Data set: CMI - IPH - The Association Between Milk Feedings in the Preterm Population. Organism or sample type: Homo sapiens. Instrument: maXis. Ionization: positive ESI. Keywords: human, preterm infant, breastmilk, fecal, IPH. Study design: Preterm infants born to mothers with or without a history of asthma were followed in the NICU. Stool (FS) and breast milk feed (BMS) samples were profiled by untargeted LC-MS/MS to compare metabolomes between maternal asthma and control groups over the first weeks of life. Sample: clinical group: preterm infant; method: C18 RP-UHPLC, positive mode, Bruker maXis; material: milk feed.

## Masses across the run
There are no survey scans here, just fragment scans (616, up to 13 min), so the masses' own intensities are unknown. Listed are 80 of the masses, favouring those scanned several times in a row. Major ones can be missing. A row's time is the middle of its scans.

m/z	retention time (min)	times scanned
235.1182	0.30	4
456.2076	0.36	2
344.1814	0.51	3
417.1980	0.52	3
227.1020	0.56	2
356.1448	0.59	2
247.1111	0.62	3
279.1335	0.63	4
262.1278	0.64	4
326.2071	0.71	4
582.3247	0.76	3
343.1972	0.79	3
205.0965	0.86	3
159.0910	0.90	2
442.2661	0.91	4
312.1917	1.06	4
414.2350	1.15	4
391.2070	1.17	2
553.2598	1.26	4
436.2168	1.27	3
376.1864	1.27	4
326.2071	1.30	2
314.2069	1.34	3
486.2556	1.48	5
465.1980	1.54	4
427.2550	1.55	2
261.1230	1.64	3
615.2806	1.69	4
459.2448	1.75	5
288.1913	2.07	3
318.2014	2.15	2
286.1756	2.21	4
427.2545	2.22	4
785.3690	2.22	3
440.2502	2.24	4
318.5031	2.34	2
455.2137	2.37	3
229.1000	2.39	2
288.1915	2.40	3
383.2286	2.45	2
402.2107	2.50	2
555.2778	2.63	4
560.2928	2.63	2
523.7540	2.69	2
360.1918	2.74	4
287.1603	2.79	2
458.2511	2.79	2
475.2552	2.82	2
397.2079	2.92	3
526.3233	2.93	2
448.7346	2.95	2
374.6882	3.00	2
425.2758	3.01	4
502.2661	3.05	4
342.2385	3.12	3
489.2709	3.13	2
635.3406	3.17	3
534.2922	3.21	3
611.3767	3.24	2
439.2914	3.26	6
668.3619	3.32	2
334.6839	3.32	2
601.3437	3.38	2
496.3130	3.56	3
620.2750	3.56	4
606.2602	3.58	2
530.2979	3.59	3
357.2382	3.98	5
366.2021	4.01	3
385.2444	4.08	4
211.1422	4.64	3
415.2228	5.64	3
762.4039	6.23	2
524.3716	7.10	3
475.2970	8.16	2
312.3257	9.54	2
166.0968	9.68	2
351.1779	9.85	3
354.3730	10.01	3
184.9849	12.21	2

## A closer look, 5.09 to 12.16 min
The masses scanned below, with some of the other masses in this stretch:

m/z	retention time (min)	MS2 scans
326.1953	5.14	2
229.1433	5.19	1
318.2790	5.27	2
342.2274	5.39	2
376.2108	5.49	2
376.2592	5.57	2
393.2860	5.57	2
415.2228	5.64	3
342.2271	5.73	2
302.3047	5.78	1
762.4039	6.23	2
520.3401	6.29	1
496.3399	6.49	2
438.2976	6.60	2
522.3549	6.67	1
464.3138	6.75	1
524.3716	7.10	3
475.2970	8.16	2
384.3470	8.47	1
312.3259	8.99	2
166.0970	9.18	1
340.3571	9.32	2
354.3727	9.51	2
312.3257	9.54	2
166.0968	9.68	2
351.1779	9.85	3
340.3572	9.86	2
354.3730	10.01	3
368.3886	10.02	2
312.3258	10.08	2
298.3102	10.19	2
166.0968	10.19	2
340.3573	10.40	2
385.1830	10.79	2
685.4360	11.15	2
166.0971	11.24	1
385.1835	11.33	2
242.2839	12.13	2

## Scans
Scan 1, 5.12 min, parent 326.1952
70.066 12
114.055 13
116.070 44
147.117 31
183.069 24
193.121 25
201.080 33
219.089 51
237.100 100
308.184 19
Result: Assigned ions: 308.184 C17H26NO4+, 193.121 C12H17O2+, 147.117 C11H15+, 116.070 C5H10NO2+. The ion is C17H28NO5+.

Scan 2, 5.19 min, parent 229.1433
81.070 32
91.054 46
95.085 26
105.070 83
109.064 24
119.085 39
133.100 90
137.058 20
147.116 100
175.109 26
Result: Assigned ions: 147.116 C11H15+, 133.100 C10H13+, 105.070 C8H9+. Ion C12H21O4+, likely [M+H]+ of C12H20O4; structure open.

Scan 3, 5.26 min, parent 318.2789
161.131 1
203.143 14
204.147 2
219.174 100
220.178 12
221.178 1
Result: Assigned product ions: 219.174 C15H23O+, 203.143 C14H19O+. The ion is C21H36NO+.

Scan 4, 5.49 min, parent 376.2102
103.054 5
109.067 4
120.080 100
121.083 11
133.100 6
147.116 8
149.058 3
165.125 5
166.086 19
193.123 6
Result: Fragment formulas: 193.123 C12H17O2+, 166.086 C9H12NO2+, 120.080 C8H10N+. Level 3: related to the [M+H]+ ion of a known compound, CCCCCCCCCC(=O)N=C(Cc1ccccc1)C(=O)O, with +C2H2O2 (+58.0055 Da). Likely C21H29NO5, observed as [M+H]+. Treat the relationship as a lead only.

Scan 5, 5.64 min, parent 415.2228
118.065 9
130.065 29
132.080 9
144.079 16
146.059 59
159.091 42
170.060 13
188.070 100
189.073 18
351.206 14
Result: Ion C23H31N2O5+, likely [M+H]+ of C23H30N2O5; structure open.

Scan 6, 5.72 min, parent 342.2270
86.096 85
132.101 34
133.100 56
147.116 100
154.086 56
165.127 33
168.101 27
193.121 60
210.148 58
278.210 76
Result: Fragments: 278.210 C17H28NO2+, 147.116 C11H15+, 86.096 C5H12N+. Ion C18H32NO5+, likely [M+H]+ of C18H31NO5; structure open.

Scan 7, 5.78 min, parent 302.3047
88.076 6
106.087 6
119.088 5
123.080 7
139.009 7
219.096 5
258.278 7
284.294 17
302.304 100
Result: Fragment formulas: 284.294 C18H38NO+, 258.278 C16H36NO+, 88.076 C4H10NO+. Ion C18H40NO2+, likely [M+H]+ of C18H39NO2; structure open.
Chance of each structure for C18H39NO2 [M+H]+: 0.44 2,2'-(Tetradecylimino)diethanol, CCCCCCCCCCCCCCN(CCO)CCO | 0.56 something else

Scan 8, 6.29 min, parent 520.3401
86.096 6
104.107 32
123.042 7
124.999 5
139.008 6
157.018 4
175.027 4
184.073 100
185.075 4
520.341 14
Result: Assigned ions: 184.073 C5H15NO4P+, 124.999 C2H6O4P+, 104.107 C5H14NO+, 86.096 C5H12N+. [M+H]+ of LPC 18:2, C26H50NO7P (rule-based lipid annotation).

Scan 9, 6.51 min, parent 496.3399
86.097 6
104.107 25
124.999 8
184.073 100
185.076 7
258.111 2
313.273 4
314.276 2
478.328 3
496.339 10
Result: Fragment formulas: 184.073 C5H15NO4P+, 124.999 C2H6O4P+, 104.107 C5H14NO+, 86.097 C5H12N+. [M+H]+ of LPC 16:0, C24H50NO7P (rule-based lipid annotation).

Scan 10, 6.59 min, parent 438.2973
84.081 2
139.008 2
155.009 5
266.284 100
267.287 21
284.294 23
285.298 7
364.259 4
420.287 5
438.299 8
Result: Assigned product ions: 284.294 C18H38NO+, 266.284 C18H36N+. Level 3: C21H44NO6P | [M+H]+ | LPE O-16:1 or isomer.

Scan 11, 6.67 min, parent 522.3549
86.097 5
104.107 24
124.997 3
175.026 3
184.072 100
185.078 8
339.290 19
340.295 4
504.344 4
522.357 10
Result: LPC 18:1, C26H52NO7P, [M+H]+; lysophosphatidylcholine by its class-specific fragments.

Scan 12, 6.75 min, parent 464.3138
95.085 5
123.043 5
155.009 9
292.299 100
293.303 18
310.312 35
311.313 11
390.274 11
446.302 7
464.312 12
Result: Fragment formulas: 390.274 C20H41NO4P+, 292.299 C20H38N+, 155.009 C3H8O5P+. Ion C23H47NO6P+, likely [M+H]+ of C23H46NO6P; structure open. Likely class: Glycerophospholipids.
Chance of each structure for C23H46NO6P [M+H]+: 0.14 CCCCCC=CCC=CCCCCCCCCNCCOP(=O)(O)OCC(O)CO (in silico) | 0.86 something else

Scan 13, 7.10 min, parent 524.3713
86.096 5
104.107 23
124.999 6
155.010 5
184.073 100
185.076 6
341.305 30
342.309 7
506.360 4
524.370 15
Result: Assigned product ions: 341.305 C21H41O3+, 184.073 C5H15NO4P+, 104.107 C5H14NO+. Lipid: LPC 18:0 (C26H54NO7P, [M+H]+).

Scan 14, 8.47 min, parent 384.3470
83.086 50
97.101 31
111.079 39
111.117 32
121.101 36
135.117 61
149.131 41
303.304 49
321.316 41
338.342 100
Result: Assigned product ions: 338.342 C22H44NO+, 135.117 C10H15+. Ion C23H46NO3+, likely [M+H]+ of C23H45NO3; structure open.
Chance of each structure for C23H45NO3 [M+H]+: 0.14 23-amino-23-oxotricosanoic acid, NC(=O)CCCCCCCCCCCCCCCCCCCCCC(=O)O | 0.86 something else

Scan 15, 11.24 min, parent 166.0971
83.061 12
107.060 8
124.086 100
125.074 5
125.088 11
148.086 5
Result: Fragment formulas: 148.086 C8H10N3+, 124.086 C6H10N3+, 107.060 C6H7N2+, 83.061 C4H7N2+. Ion C8H12N3O+, likely [M+H]+ of C8H11N3O; structure open. Likely class: Organonitrogen compounds.
Chance of each structure for C8H11N3O [M+H]+: 0.05 N-(4,6-dimethylpyrimidin-2-yl)acetamide, CC(=O)Nc1nc(C)cc(C)n1 | 0.05 N-(2,5-dimethylpyrimidin-4-yl)acetamide, CC(=O)Nc1nc(C)ncc1C (in silico) | 0.90 something else

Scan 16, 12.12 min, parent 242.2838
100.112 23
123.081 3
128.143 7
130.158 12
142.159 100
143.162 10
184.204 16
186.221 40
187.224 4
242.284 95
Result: Fragments: 186.221 C12H28N+, 184.204 C12H26N+, 142.159 C9H20N+, 100.112 C6H14N+. [M]+ of C16H36N: Tetrabutylammonium, CCCC[N+](CCCC)(CCCC)CCCC.
Chance of each structure for C16H36N [M]+: 0.97 Tetrabutylammonium, CCCC[N+](CCCC)(CCCC)CCCC | 0.03 something else

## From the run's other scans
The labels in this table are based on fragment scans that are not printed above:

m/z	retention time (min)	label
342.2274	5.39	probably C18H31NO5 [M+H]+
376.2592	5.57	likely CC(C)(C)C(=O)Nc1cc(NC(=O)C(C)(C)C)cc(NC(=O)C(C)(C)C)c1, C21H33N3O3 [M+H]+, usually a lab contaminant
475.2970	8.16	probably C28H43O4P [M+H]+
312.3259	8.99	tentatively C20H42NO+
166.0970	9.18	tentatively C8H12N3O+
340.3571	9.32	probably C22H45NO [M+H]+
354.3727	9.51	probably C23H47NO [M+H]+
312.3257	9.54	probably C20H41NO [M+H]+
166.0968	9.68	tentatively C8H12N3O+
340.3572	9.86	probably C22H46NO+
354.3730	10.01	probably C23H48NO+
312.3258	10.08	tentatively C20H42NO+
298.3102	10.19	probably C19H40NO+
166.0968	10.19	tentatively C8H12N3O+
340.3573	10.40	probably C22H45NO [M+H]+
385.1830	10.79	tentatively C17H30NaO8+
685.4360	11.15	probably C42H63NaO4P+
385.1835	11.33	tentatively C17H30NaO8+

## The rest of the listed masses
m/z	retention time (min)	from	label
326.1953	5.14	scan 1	C17H28NO5+
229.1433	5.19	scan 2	probably C12H20O4 [M+H]+
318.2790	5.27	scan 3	C21H36NO+
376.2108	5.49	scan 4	probably C21H29NO5 [M+H]+
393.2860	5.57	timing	probably [M+NH4]+ of the molecule that gives 376.2592 (C21H33N3O3), usually a lab contaminant
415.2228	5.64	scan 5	probably C23H30N2O5 [M+H]+
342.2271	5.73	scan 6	probably C18H31NO5 [M+H]+
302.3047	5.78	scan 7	probably C18H39NO2 [M+H]+
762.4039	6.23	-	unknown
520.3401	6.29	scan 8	LPC 18:2, C26H50NO7P [M+H]+
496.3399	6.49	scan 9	LPC 16:0, C24H50NO7P [M+H]+
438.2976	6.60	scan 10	tentatively LPE O-16:1 or an isomer, C21H44NO6P [M+H]+
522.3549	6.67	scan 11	LPC 18:1, C26H52NO7P [M+H]+
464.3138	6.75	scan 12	probably C23H46NO6P [M+H]+
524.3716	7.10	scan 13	LPC 18:0, C26H54NO7P [M+H]+
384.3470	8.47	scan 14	probably C23H45NO3 [M+H]+
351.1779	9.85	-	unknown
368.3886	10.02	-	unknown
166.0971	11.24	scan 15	probably C8H11N3O [M+H]+
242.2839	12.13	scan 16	Tetrabutylammonium, C16H36N [M]+, usually a lab contaminant

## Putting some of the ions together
- At 5.57 min, 2 masses probably come from one molecule, likely CC(C)(C)C(=O)Nc1cc(NC(=O)C(C)(C)C)cc(NC(=O)C(C)(C)C)c1 (C21H33N3O3), usually a lab contaminant: 376.2592 [M+H]+ and 393.2860 [M+NH4]+.